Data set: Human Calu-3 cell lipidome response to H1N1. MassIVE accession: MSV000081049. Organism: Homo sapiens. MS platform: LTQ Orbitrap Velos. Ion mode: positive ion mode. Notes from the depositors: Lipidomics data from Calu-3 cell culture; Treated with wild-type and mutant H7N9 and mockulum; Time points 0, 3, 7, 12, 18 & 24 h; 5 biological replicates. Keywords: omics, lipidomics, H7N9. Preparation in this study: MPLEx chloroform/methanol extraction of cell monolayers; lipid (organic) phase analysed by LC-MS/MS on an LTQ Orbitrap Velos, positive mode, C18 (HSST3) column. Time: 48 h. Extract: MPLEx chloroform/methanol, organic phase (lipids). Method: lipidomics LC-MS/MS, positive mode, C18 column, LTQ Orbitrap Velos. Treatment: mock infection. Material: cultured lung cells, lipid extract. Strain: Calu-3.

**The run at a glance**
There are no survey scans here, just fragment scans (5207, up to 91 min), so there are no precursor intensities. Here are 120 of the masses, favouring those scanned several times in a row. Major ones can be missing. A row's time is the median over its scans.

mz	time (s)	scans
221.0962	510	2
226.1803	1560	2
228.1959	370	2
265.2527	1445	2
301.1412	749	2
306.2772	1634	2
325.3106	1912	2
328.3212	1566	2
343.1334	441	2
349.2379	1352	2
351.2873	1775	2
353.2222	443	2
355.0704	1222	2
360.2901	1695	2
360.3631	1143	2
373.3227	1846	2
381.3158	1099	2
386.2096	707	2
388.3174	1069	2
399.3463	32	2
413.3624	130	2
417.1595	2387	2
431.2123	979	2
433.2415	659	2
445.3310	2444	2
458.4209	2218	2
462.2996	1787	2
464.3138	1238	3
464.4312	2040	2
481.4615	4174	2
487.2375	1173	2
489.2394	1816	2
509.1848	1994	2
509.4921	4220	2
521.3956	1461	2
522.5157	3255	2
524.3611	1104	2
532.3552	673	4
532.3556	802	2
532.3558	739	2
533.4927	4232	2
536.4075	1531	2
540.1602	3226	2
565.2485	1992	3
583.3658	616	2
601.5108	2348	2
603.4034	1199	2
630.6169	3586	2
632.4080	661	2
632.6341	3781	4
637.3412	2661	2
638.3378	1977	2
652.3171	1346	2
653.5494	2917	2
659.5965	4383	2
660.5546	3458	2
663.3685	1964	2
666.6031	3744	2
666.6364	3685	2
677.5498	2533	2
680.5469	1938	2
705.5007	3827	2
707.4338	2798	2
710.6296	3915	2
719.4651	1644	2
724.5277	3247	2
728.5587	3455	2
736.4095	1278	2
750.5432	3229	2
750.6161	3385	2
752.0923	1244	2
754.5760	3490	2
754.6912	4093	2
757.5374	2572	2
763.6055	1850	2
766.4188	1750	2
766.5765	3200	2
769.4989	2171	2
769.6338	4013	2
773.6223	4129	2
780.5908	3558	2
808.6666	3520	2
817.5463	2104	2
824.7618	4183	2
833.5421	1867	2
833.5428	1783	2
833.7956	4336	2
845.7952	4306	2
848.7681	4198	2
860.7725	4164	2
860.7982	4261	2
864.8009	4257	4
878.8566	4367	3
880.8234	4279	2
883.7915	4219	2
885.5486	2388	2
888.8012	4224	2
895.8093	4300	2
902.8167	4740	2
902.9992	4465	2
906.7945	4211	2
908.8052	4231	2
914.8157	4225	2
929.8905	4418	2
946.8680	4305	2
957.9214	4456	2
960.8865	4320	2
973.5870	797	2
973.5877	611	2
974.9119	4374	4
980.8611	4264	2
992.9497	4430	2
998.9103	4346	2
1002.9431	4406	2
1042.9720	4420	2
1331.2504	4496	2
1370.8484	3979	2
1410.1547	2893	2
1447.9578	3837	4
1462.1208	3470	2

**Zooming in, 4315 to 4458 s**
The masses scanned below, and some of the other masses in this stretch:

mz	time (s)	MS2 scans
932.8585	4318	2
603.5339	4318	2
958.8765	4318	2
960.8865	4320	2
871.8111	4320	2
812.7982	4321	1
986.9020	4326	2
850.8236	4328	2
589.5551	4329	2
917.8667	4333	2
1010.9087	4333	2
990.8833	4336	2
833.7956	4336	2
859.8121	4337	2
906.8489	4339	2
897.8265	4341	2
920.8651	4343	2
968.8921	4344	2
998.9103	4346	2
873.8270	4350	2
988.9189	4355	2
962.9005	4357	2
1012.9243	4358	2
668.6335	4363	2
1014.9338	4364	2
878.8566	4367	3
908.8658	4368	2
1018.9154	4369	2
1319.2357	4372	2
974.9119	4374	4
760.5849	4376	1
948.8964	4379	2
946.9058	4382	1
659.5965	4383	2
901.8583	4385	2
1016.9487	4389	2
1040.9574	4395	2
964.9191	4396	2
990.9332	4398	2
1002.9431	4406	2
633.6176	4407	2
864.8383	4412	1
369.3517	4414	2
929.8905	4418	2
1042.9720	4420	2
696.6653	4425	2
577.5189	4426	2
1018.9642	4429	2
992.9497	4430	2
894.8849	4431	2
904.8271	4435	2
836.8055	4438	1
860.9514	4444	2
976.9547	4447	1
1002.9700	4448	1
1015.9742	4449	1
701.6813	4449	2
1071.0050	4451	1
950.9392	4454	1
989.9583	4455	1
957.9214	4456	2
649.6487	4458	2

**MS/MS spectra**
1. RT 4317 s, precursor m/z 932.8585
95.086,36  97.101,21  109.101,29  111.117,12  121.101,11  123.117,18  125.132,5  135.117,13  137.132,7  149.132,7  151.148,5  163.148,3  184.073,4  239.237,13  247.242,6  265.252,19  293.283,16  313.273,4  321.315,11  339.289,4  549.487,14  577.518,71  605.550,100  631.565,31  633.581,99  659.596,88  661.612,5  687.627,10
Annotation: Assigned ions: 659.596 C43H79O4+, 633.581 C41H77O4+, 631.565 C41H75O4+, 605.550 C39H73O4+, 577.518 C37H69O4+, 95.086 C7H11+. C59H114NO6+; most likely C59H110O6 as [M+NH4]+. No structure assigned. Confidence 0.95.

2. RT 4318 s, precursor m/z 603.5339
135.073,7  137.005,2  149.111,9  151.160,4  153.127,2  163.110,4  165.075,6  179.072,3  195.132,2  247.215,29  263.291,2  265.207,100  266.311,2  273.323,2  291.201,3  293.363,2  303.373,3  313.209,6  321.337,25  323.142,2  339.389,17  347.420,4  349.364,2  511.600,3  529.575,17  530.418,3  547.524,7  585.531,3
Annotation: The ion is C39H71O4+. This scan alone may not settle the call.

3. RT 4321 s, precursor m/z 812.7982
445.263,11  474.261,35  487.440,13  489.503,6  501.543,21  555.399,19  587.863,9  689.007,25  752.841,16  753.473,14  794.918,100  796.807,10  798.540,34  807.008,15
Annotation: Best ion formula, uncertain: C51H104NO5+. The selected precursor is its M+2 isotope peak.

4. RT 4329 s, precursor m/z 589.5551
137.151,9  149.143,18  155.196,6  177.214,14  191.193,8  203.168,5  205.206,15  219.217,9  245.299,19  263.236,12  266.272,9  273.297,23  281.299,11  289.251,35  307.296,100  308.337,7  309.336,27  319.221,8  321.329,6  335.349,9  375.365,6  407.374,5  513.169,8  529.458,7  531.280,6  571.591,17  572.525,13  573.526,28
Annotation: Assigned product ions: 573.526 C38H69O3+, 289.251 C20H33O+. Best ion formula, uncertain: C39H73O3+. Much of the strong signal is not assigned to this ion.

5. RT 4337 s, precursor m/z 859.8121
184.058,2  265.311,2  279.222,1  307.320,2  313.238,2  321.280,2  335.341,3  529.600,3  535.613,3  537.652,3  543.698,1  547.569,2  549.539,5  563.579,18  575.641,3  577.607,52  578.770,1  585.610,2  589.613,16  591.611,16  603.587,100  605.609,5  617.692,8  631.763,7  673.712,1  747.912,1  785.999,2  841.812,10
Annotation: Best ion formula, uncertain: C56H107O5+.

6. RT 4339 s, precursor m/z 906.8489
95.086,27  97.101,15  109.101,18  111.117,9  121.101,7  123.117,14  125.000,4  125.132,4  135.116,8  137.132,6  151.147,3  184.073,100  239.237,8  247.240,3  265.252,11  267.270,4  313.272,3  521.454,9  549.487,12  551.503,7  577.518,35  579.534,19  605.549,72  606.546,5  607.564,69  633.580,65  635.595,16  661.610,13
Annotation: Fragments: 633.580 C41H77O4+, 607.564 C39H75O4+, 605.549 C39H73O4+, 577.518 C37H69O4+. triacylglycerol; TG 54:1; C57H108O6; [M+NH4]+. Only the total of carbons and double bonds is known.

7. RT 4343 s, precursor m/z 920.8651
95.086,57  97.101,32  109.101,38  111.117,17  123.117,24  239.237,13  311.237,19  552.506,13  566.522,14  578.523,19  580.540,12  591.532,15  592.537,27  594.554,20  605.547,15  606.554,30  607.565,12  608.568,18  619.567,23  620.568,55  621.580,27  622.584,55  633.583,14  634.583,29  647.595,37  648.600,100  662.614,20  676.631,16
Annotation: Fragments: 647.595 C42H79O4+, 109.101 C8H13+, 97.101 C7H13+, 95.086 C7H11+. [M+NH4]+ of TG 55:1, C58H110O6 (rule-based lipid annotation). Sum composition; the individual chains are not resolved.

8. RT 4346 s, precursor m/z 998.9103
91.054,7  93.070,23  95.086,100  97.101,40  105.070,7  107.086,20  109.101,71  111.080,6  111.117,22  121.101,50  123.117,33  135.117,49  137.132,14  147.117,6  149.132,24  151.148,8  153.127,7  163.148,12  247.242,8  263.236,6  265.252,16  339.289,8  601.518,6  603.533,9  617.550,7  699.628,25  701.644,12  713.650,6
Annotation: Lipid: TG 61:4 (C64H116O6, [M+NH4]+).

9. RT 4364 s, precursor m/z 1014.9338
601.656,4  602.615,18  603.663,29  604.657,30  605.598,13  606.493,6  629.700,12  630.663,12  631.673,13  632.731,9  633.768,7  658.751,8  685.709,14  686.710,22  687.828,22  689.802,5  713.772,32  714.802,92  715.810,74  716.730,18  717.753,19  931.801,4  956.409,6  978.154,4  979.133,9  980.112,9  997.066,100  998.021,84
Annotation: Best ion formula, uncertain: C65H122NO6+. The selected precursor is its M+2 isotope peak.

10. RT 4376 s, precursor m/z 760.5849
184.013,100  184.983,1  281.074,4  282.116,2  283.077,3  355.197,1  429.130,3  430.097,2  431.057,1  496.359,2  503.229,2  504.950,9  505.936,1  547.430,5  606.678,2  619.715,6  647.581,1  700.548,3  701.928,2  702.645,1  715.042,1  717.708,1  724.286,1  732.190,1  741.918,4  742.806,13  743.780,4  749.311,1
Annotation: Best ion formula, uncertain: C42H83NO8P+. Confidence 0.56.

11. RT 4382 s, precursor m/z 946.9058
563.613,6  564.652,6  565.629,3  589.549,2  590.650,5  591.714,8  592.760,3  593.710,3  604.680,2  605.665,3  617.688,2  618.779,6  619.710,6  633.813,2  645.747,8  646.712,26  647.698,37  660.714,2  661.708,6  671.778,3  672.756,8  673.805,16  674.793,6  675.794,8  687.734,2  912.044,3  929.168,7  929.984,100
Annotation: Best ion formula, uncertain: C61H118NO5+. The selected precursor is its M+2 isotope peak.

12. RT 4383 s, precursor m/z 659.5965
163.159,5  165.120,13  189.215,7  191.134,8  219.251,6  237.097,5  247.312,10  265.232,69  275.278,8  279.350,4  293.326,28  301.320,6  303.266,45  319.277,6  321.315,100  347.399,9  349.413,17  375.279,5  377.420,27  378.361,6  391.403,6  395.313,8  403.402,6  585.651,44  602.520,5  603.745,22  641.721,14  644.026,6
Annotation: Best ion formula, uncertain: C43H79O4+.

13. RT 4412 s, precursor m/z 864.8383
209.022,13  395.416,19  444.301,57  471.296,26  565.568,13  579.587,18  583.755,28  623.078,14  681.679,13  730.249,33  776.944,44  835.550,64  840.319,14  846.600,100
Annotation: Best ion formula, uncertain: C55H110NO5+.

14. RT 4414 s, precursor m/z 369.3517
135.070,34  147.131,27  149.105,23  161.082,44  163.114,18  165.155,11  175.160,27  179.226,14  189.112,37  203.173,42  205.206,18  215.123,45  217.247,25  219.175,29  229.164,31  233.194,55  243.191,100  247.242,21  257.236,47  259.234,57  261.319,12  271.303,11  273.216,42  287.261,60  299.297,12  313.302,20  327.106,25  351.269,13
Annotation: The ion is C27H45+. This scan alone may not settle the call. Much of the strong signal is not assigned to this ion.

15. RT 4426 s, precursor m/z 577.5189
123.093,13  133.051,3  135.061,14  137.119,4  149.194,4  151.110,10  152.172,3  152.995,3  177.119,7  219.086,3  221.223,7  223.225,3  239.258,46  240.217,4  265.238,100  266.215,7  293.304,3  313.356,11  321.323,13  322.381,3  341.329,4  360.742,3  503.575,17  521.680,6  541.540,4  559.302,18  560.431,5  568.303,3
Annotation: The ion is C37H69O4+. This scan alone may not settle the call.

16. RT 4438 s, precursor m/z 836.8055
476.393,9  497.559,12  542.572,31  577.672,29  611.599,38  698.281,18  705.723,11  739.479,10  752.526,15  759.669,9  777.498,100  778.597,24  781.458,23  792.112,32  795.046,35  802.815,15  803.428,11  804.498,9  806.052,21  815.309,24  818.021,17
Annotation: Best ion formula, uncertain: C53H106NO5+.

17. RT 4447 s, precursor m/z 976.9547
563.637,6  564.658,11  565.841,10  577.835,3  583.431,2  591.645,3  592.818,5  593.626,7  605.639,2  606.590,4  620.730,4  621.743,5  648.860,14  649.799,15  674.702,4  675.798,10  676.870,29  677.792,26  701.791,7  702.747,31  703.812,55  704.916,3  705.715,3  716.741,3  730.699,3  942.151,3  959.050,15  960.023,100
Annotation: Best ion formula, uncertain: C63H124NO5+. The selected precursor is its M+2 isotope peak.

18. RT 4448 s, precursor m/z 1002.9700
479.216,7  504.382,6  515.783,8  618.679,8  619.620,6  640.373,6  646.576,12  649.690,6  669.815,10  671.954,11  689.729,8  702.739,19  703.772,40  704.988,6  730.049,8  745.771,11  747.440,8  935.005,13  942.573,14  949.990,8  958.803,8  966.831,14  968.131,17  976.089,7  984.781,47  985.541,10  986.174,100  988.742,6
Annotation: Best ion formula, uncertain: C65H126NO5+. The selected precursor is its M+2 isotope peak.

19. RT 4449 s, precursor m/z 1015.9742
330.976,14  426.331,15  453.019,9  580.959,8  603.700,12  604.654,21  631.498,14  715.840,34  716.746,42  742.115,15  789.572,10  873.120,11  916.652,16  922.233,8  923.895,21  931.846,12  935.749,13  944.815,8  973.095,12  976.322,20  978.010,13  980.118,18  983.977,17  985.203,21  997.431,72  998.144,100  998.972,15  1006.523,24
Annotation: Best ion formula, uncertain: C65H127N2O5+. This ion alone may not settle the call.

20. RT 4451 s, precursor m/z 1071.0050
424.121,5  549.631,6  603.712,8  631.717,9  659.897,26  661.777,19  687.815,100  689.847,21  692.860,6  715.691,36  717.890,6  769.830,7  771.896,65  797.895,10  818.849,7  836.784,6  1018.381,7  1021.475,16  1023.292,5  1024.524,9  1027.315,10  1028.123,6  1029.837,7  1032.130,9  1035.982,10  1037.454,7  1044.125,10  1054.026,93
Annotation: Best ion formula, uncertain: C69H132NO6+.

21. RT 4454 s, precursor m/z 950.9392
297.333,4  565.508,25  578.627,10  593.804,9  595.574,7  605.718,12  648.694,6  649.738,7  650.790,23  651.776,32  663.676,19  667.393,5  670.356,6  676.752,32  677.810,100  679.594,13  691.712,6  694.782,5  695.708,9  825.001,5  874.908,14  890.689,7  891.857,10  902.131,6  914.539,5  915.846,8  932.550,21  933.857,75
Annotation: Best ion formula, uncertain: C61H122NO5+. The selected precursor is its M+2 isotope peak.

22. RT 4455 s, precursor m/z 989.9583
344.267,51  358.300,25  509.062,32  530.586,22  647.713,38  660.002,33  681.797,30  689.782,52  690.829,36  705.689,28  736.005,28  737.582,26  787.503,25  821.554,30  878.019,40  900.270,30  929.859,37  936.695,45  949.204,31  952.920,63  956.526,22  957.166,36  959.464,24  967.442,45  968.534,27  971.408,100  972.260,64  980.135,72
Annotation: Best ion formula, uncertain: C63H125N2O5+. This ion alone may not settle the call.

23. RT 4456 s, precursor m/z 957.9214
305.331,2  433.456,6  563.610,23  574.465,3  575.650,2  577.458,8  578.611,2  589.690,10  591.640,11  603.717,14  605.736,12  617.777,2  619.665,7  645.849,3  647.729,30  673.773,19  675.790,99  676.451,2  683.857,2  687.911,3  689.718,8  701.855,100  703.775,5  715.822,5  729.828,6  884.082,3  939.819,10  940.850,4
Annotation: Best ion formula, uncertain: C63H121O5+. This scan alone may not settle the call.

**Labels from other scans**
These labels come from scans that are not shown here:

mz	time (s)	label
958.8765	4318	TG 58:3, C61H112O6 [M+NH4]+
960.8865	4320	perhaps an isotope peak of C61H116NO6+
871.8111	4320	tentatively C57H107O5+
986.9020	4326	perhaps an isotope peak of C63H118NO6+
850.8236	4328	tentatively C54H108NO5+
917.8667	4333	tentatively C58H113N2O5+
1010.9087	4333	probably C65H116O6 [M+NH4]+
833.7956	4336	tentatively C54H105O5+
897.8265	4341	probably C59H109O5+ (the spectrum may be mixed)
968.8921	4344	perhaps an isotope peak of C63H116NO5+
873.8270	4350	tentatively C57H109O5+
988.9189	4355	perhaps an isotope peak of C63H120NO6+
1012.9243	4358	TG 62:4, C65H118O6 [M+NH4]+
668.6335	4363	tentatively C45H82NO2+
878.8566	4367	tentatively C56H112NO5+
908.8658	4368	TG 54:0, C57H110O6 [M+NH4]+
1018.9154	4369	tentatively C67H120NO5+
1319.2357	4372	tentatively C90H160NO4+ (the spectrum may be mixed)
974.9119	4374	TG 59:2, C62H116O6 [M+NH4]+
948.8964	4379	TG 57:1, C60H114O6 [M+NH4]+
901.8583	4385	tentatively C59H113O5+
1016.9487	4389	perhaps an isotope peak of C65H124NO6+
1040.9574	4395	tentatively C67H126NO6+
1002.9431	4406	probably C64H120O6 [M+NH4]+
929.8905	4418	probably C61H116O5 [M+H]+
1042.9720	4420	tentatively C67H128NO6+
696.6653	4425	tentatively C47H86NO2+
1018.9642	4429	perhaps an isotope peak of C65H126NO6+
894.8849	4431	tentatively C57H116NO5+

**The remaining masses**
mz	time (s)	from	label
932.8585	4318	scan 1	probably C59H110O6 [M+NH4]+
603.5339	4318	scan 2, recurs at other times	probably C39H71O4+ (perhaps background, or a peak's tail)
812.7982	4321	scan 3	perhaps an isotope peak of C51H104NO5+
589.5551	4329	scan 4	tentatively C39H73O3+ (the spectrum may be mixed)
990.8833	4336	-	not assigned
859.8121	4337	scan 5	tentatively C56H107O5+
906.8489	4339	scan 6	TG 54:1, C57H108O6 [M+NH4]+
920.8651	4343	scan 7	TG 55:1, C58H110O6 [M+NH4]+
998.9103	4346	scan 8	TG 61:4, C64H116O6 [M+NH4]+
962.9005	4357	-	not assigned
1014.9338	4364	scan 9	perhaps an isotope peak of C65H122NO6+
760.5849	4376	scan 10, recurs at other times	tentatively C42H83NO8P+ (perhaps background, or a peak's tail)
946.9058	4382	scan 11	perhaps an isotope peak of C61H118NO5+
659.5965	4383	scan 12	tentatively C43H79O4+
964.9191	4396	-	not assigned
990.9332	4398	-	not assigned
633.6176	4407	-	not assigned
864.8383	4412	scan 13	tentatively C55H110NO5+
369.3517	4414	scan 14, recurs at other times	probably C27H45+ (the spectrum may be mixed) (perhaps background, or a peak's tail)
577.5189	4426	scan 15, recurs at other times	probably C37H69O4+ (perhaps background, or a peak's tail)
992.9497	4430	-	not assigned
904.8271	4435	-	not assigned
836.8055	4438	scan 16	tentatively C53H106NO5+
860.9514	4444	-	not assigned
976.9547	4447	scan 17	perhaps an isotope peak of C63H124NO5+
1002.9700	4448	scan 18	perhaps an isotope peak of C65H126NO5+
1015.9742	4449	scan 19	tentatively C65H127N2O5+
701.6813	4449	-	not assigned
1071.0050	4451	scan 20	tentatively C69H132NO6+
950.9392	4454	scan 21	perhaps an isotope peak of C61H122NO5+
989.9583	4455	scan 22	tentatively C63H125N2O5+
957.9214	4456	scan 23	tentatively C63H121O5+
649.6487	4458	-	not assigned